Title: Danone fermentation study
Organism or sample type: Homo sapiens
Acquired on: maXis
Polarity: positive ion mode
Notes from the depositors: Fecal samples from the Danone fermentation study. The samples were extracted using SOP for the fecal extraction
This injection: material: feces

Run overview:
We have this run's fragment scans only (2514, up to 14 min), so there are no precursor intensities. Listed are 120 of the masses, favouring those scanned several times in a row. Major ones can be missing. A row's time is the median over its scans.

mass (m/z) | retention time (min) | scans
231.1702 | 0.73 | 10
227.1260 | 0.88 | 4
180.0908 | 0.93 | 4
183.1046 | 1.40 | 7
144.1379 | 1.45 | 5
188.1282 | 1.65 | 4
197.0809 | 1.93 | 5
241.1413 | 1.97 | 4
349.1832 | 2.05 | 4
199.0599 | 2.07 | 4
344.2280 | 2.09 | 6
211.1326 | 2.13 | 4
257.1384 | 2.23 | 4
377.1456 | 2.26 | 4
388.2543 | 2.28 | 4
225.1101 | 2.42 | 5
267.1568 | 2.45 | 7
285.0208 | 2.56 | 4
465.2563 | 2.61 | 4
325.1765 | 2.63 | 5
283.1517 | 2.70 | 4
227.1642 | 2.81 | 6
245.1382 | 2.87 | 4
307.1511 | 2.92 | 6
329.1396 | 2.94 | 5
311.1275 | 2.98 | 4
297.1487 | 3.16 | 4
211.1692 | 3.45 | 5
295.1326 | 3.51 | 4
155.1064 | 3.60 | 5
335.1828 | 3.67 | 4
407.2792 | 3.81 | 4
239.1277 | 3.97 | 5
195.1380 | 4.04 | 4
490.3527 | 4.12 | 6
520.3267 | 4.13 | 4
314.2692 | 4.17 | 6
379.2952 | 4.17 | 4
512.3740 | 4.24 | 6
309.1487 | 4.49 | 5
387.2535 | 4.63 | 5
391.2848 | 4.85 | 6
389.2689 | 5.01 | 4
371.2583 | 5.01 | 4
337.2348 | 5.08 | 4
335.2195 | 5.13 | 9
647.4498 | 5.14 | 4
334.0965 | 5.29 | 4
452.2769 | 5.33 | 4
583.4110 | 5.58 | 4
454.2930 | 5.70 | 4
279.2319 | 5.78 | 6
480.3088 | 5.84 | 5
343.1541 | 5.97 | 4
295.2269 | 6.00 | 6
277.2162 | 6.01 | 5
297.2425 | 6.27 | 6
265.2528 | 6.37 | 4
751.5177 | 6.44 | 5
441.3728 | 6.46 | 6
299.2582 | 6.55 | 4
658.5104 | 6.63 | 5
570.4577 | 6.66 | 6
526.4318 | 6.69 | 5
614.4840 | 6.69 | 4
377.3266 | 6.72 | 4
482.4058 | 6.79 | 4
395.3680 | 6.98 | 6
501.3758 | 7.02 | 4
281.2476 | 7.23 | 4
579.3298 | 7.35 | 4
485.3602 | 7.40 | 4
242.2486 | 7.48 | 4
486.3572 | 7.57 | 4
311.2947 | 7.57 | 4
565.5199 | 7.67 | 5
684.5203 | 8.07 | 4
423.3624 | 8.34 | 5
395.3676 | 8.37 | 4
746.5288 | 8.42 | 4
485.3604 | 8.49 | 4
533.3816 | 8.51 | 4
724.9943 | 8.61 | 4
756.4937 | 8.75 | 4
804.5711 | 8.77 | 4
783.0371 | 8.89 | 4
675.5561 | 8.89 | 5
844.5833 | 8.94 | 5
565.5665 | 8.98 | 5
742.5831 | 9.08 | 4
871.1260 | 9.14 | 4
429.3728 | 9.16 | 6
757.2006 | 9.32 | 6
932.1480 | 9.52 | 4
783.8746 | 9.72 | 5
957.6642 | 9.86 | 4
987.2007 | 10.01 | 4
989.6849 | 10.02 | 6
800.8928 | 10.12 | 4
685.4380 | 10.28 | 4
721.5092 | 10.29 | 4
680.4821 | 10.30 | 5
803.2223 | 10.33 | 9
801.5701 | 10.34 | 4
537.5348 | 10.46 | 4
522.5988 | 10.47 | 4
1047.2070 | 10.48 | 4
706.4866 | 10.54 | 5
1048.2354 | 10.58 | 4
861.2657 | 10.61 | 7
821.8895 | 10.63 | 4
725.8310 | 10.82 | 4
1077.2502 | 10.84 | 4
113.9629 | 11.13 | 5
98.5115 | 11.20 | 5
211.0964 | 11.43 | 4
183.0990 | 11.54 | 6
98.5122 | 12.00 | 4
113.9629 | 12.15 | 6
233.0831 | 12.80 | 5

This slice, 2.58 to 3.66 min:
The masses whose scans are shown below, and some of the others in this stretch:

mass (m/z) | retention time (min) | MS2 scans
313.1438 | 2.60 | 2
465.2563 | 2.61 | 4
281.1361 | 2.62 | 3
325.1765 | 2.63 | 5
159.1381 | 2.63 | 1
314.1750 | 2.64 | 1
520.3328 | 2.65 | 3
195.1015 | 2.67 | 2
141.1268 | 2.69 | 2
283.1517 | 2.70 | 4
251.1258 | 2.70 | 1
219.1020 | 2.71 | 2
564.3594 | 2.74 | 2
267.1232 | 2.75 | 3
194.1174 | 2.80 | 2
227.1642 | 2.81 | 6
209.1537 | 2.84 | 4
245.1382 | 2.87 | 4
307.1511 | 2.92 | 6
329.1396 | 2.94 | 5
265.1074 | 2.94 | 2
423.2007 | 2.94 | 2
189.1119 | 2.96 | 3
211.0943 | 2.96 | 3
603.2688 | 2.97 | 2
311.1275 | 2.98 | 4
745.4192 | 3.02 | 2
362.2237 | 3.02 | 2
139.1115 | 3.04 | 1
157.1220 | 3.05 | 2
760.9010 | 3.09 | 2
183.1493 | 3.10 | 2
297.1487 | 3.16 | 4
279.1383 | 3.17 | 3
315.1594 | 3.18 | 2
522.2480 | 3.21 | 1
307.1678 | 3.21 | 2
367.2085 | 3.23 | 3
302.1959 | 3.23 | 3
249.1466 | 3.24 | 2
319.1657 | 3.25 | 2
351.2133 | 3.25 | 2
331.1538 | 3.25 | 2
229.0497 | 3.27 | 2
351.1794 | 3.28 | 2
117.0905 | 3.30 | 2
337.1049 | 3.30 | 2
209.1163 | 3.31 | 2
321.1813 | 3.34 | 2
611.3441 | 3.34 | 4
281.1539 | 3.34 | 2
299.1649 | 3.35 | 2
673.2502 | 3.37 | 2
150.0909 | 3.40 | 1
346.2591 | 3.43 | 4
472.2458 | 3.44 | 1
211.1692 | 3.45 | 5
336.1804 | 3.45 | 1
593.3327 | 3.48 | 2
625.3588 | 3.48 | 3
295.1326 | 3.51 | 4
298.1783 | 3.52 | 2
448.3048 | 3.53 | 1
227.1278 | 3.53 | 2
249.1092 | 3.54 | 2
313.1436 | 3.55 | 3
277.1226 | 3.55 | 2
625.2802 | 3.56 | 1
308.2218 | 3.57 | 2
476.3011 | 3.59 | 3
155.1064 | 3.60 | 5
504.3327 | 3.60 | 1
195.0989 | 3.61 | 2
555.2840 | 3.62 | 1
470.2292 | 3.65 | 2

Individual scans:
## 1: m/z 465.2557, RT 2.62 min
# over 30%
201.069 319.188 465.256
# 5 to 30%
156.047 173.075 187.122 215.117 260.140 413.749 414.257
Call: Unassigned.

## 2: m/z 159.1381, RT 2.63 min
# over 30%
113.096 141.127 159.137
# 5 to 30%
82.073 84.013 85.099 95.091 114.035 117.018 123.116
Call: Likely formula C9H18O2 ([M+H]+, ion C9H19O2+). (p = 0.91).
Fragment ions: 113.096 C7H13O+ (loss of C2H6O) | 123.116 C9H15+ (loss of 2 H2O) | 141.127 C9H17O+ (loss of H2O) | 159.137 C9H19O2+ (precursor)
Structure candidates for C9H18O2 [M+H]+, most likely first: 1,1-Diethoxycyclopentane, CCOC1(OCC)CCCC1 (0.13) | something else (0.87)

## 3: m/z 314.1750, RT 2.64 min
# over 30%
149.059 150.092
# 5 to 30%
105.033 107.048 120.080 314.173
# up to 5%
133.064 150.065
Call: Composition C19H24NO3+; not identified further. (p = 1.00).
Fragment ions: 105.033 C7H5O+ | 107.048 C7H7O+ | 120.080 C8H10N+ | 149.059 C9H9O2+ | 314.173 C19H24NO3+ (precursor)

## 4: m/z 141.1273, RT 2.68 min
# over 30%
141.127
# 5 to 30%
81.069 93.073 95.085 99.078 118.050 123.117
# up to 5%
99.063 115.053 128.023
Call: Likely formula C9H16O ([M+H]+, ion C9H17O+).

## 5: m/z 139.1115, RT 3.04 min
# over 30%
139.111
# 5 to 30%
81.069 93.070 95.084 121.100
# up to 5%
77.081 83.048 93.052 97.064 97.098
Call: Composition C9H15O+; not identified further. (p = 1.00).
Fragment ions: 81.069 C6H9+ (loss of C3H6O) | 83.048 C5H7O+ (loss of C4H8) | 93.070 C7H9+ (loss of C2H6O) | 97.064 C6H9O+ (loss of C3H6) | 121.100 C9H13+ (loss of H2O) | 139.111 C9H15O+ (precursor)

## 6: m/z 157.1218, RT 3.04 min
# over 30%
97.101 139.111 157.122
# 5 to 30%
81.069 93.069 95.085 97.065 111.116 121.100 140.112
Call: Likely formula C9H16O2 ([M+H]+, ion C9H17O2+). (p = 0.98).
Fragment ions: 81.069 C6H9+ (loss of C3H8O2) | 93.069 C7H9+ | 95.085 C7H11+ (loss of C2H6O2) | 97.065 C6H9O+ (loss of C3H8O) | 97.101 C7H13+ (loss of C2H4O2) | 111.116 C8H15+ (loss of CH2O2) | 121.100 C9H13+ (loss of 2 H2O) | 139.111 C9H15O+ (loss of H2O) | 157.122 C9H17O2+ (precursor)
Structure candidates for C9H16O2 [M+H]+, most likely first: Delta-nonalactone, CCCCC1CCCC(=O)O1 (0.25) | -Nonanolactone, CCCCCC1CCC(=O)O1 (0.07) | 3-Methyl-4-octanolide, CCCCC1OC(=O)CC1C (0.06) | something else (0.62)

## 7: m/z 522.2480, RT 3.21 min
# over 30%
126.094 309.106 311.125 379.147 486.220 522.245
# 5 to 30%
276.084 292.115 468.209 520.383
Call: Not annotated.

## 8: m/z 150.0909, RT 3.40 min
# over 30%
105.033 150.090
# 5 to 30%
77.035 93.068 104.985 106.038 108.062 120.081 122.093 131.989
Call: Formula candidates: C9H12NO+, score 0.24. Neutral losses: C2H7N to 105.033.

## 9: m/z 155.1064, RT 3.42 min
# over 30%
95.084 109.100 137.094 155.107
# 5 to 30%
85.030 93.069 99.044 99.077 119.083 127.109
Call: Likely formula C9H14O2 ([M+H]+, ion C9H15O2+). This scan alone may not settle the call. (p = 0.86).
Fragment ions: 93.069 C7H9+ (loss of C2H6O2) | 95.084 C7H11+ (loss of C2H4O2) | 99.044 C5H7O2+ (loss of C4H8) | 109.100 C8H13+ (loss of CH2O2) | 155.107 C9H15O2+ (precursor)
Structure candidates for C9H14O2 [M+H]+, most likely first: 5-pent-1-enyloxolan-2-one, CCCC=CC1CCC(=O)O1 (0.13) | 5-(3-methylbut-1-enyl)oxolan-2-one, CC(C)C=CC1CCC(=O)O1 (0.04) | something else (0.83)

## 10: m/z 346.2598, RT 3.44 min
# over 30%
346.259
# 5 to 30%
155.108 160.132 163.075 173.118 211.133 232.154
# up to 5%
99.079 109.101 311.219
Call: Best ion formula, uncertain: C18H36NO5+. This scan alone may not settle the call. (p = 0.80).
Fragment ions: 99.079 C6H11O+ | 109.101 C8H13+ | 160.132 C8H18NO2+ | 163.075 C10H11O2+ | 232.154 C11H22NO4+ | 346.259 C18H36NO5+ (precursor)

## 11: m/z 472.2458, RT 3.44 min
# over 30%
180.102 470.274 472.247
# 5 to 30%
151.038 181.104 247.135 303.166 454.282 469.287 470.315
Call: Unknown.

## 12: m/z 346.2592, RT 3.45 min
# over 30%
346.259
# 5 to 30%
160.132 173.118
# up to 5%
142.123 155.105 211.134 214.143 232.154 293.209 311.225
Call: Best ion formula, uncertain: C18H36NO5+. This scan alone may not settle the call. (p = 0.80).
Fragment ions: 155.105 C9H15O2+ | 160.132 C8H18NO2+ | 214.143 C11H20NO3+ | 232.154 C11H22NO4+ | 293.209 C18H29O3+ (loss of 2 H2O + NH3) | 346.259 C18H36NO5+ (precursor)

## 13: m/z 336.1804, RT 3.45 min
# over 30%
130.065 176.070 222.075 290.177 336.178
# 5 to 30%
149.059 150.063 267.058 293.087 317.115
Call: Likely formula C18H25NO5 ([M+H]+, ion C18H26NO5+). (p = 0.83).
Fragment ions: 130.065 C9H8N+ | 149.059 C9H9O2+ | 176.070 C10H10NO2+ | 222.075 C11H12NO4+ | 336.178 C18H26NO5+ (precursor)

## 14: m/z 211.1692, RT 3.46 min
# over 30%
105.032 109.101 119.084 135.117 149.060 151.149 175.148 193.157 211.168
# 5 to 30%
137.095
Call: Likely formula C13H22O2 ([M+H]+, ion C13H23O2+). (p = 0.82).
Fragment ions: 109.101 C8H13+ | 135.117 C10H15+ (loss of C3H8O2) | 137.095 C9H13O+ (loss of C4H10O) | 175.148 C13H19+ (loss of 2 H2O) | 193.157 C13H21O+ (loss of H2O) | 211.168 C13H23O2+ (precursor)

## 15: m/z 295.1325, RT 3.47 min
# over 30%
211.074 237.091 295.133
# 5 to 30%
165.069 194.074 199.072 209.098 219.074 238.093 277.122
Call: Best ion formula, uncertain: C19H19O3+.

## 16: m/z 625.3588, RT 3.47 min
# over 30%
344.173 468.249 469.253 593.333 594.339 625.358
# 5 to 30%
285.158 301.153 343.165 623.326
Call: Likely formula C34H48N4O7 ([M+H]+, ion C34H49N4O7+). This scan alone may not settle the call. (p = 0.88).
Fragment ions: 285.158 C17H21N2O2+ | 301.153 C17H21N2O3+ | 343.165 C19H23N2O4+ | 344.173 C19H24N2O4+• | 593.333 C33H45N4O6+ (loss of CH4O) | 625.358 C34H49N4O7+ (precursor)

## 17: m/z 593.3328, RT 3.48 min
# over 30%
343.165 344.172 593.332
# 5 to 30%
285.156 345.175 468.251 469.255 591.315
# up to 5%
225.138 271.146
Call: Likely formula C33H44N4O6 ([M+H]+, ion C33H45N4O6+). (p = 0.86).
Fragment ions: 225.138 C15H17N2+ | 343.165 C19H23N2O4+ | 344.172 C19H24N2O4+• | 468.251 C31H34NO3+ | 593.332 C33H45N4O6+ (precursor)
Structure candidates for C33H44N4O6 [M+H]+, most likely first: CCC1=C(C)C(=O)NC1CC1=NC(=Cc2[nH]c(CC3NC(=O)C(CC)C3C)c(C)c2CCC(=O)O)C(CCC(=O)O)=C1C (in silico) (0.12) | CCC=C(C)C(Cc1[nH]c(C=C2N=C(CC3NC(=O)C(C)=C3CC)C(C)=C2CCC(=O)O)c(CCC(=O)O)c1C)NC=O (0.04) | something else (0.84)

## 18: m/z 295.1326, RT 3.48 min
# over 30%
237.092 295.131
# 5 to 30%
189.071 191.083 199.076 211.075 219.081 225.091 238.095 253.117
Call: Composition C19H19O3+; not identified further. This scan alone may not settle the call.

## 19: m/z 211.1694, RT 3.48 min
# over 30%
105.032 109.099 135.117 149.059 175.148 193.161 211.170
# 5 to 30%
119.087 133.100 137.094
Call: Neutral losses: 2 H2O to 175.148. Fragments with one fitting formula: 135.117 C10H15+.

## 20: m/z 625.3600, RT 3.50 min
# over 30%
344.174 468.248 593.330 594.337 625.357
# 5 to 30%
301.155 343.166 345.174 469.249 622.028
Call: Likely formula C34H48N4O7 ([M+H]+, ion C34H49N4O7+). This scan alone may not settle the call. (p = 0.88).
Fragment ions: 343.166 C22H21N3O+• | 344.174 C22H22N3O+ | 468.248 C26H34N3O5+ | 593.330 C33H45N4O6+ (loss of CH4O) | 594.337 C33H46N4O6+• | 625.357 C34H49N4O7+ (precursor)

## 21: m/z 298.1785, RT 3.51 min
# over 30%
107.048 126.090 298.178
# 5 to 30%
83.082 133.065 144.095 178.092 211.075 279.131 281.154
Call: Best ion formula, uncertain: C17H25NNaO2+. This scan alone may not settle the call.

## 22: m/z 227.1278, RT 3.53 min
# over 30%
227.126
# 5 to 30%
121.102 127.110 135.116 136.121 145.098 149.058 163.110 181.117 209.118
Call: Composition C12H19O4+; not identified further.

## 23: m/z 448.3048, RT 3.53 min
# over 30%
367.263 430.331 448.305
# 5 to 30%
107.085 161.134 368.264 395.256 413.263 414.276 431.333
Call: Fragments with one fitting formula: 107.085 C8H11+.

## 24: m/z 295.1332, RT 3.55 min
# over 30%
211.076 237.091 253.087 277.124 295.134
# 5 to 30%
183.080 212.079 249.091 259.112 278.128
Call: Neutral losses: 2 H2O to 259.112, C2H6O to 249.091.

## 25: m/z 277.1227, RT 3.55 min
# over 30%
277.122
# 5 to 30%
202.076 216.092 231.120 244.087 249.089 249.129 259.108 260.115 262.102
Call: Best ion formula, uncertain: C19H17O2+.

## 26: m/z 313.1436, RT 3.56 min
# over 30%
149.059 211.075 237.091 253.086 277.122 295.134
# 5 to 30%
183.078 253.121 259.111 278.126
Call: Likely formula C19H20O4 ([M+H]+, ion C19H21O4+). (p = 0.80).
Fragment ions: 149.059 C9H9O2+ | 211.075 C14H11O2+ | 237.091 C16H13O2+ (loss of C3H8O2) | 253.121 C17H17O2+ (loss of C2H4O2) | 259.111 C19H15O+ (loss of 3 H2O) | 277.122 C19H17O2+ (loss of 2 H2O)

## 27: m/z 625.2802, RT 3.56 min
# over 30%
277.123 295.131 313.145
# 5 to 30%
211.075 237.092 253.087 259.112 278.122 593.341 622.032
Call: Elutes with scan 26, and the two masses fit one molecule, C19H20O4, as [M+H]+ there and [2M+H]+ here. So this ion is probably C38H41O8+.

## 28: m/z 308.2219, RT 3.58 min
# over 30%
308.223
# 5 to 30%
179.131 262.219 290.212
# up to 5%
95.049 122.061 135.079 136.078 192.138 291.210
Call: Likely formula C18H29NO3 ([M+H]+, ion C18H30NO3+).

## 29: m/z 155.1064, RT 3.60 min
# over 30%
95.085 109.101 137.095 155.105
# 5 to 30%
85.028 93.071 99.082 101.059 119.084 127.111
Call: Likely formula C9H14O2 ([M+H]+, ion C9H15O2+). This scan alone may not settle the call. (p = 0.89).
Fragment ions: 85.028 C4H5O2+ (loss of C5H10) | 95.085 C7H11+ (loss of C2H4O2) | 101.059 C5H9O2+ (loss of C4H6) | 109.101 C8H13+ (loss of CH2O2) | 127.111 C8H15O+ (loss of CO) | 137.095 C9H13O+ (loss of H2O) | 155.105 C9H15O2+ (precursor)
Structure candidates for C9H14O2 [M+H]+, most likely first: 5-pent-1-enyloxolan-2-one, CCCC=CC1CCC(=O)O1 (0.14) | 5-(3-methylbut-1-enyl)oxolan-2-one, CC(C)C=CC1CCC(=O)O1 (0.03) | something else (0.83)

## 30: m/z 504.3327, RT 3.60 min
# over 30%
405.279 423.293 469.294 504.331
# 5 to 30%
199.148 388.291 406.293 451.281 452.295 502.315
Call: Best ion formula, uncertain: C29H46NO6+.

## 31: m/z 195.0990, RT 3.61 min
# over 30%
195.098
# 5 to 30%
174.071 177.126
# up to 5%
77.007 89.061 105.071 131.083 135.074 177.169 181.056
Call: Best ion formula, uncertain: C9H16NaO3+. This scan alone may not settle the call.

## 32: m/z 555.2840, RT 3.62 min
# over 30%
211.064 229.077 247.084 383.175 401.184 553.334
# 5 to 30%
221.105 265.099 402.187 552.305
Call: No annotation.

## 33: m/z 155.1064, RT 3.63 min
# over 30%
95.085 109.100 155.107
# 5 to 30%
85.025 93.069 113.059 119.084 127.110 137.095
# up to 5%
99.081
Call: Likely formula C9H14O2 ([M+H]+, ion C9H15O2+). This scan alone may not settle the call. (p = 0.92).
Fragment ions: 93.069 C7H9+ (loss of C2H6O2) | 95.085 C7H11+ (loss of C2H4O2) | 109.100 C8H13+ (loss of CH2O2) | 113.059 C6H9O2+ (loss of C3H6) | 127.110 C8H15O+ (loss of CO) | 137.095 C9H13O+ (loss of H2O) | 155.107 C9H15O2+ (precursor)
Structure candidates for C9H14O2 [M+H]+, most likely first: Octahydrocoumarin, trans-(-)-, O=C1CCC2CCCCC2O1 (0.30) | 5-pent-1-enyloxolan-2-one, CCCC=CC1CCC(=O)O1 (0.16) | 5-(3-methylbut-1-enyl)oxolan-2-one, CC(C)C=CC1CCC(=O)O1 (0.04) | 5-(2,2-dimethylcyclopropyl)oxolan-2-one, CC1(C)CC1C1CCC(=O)O1 (0.03) | something else (0.47)

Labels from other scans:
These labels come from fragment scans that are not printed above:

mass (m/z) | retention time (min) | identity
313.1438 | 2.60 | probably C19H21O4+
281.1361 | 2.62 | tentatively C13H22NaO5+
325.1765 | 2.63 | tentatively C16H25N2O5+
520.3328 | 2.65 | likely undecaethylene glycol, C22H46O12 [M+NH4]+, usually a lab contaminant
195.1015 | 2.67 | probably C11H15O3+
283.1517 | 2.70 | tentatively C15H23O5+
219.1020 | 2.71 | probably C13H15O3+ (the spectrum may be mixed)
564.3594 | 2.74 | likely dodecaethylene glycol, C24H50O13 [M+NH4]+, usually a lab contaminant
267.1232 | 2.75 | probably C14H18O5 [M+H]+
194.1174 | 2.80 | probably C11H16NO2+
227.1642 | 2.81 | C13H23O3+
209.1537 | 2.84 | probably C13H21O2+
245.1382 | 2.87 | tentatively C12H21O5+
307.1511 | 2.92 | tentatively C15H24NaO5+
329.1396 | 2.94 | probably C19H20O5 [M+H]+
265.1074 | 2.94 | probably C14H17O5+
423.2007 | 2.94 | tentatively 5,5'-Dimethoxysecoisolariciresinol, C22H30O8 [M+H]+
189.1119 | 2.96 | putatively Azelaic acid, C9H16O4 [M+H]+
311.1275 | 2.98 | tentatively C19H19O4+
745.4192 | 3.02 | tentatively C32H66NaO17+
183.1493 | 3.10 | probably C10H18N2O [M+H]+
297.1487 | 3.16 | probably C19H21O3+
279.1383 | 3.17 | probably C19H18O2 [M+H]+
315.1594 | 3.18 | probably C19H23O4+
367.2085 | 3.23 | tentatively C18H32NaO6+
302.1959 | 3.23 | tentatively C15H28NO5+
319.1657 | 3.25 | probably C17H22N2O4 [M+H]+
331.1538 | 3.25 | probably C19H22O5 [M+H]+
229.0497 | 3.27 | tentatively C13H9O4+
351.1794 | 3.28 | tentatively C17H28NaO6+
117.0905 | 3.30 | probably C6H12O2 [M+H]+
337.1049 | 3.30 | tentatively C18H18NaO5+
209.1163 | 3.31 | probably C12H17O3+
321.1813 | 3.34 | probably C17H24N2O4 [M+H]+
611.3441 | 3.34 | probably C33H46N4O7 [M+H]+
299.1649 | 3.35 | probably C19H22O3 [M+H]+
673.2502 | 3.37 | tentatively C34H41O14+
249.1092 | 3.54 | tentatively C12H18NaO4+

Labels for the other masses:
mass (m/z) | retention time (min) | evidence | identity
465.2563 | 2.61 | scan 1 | unknown
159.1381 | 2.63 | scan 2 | probably C9H18O2 [M+H]+
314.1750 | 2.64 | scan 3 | C19H24NO3+
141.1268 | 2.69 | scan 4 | probably C9H16O [M+H]+
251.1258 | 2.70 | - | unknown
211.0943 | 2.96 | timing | probably [M+Na]+ of the molecule that gives 189.1119 (putatively Azelaic acid)
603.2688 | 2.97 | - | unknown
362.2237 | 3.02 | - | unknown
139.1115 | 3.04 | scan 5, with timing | probably [M+H-H2O]+ of the molecule that gives 157.1220 (C9H16O2)
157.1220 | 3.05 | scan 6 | probably C9H16O2 [M+H]+
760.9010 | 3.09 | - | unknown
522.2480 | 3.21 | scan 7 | unknown
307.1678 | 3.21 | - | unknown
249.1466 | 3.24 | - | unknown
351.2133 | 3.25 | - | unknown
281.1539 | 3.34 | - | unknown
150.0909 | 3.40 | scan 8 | unknown
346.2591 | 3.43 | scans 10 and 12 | tentatively C18H36NO5+
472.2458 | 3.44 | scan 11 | unknown
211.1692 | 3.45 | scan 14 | probably C13H22O2 [M+H]+
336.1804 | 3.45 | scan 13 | probably C18H25NO5 [M+H]+
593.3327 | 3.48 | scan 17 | probably C33H44N4O6 [M+H]+
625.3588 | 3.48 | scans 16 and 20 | probably C34H48N4O7 [M+H]+
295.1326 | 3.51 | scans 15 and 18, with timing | probably [M+H-H2O]+ of the molecule that gives 313.1436 (C19H20O4)
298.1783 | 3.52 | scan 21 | tentatively C17H25NNaO2+
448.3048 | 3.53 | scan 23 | unknown
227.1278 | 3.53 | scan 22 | probably C12H19O4+
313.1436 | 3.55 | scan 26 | probably C19H20O4 [M+H]+
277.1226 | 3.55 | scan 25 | tentatively C19H17O2+
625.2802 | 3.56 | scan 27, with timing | probably [2M+H]+ of the molecule that gives 313.1436 (C19H20O4)
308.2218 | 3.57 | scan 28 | probably C18H29NO3 [M+H]+
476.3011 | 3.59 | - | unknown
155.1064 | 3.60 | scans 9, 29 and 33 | probably C9H14O2 [M+H]+
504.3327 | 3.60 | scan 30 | tentatively C29H46NO6+
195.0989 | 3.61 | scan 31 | tentatively C9H16NaO3+
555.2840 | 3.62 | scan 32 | unknown
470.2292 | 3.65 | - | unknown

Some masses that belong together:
- At 2.96 min, 2 masses probably come from one molecule, putatively Azelaic acid (C9H16O4): 189.1119 [M+H]+ and 211.0943 [M+Na]+.
- At 3.05 min, 2 masses probably come from one molecule, C9H16O2: 157.1220 [M+H]+ and 139.1115 [M+H-H2O]+.
- At 3.55 min, 3 masses probably come from one molecule, C19H20O4: 313.1436 [M+H]+, 295.1326 [M+H-H2O]+ and 625.2802 [2M+H]+.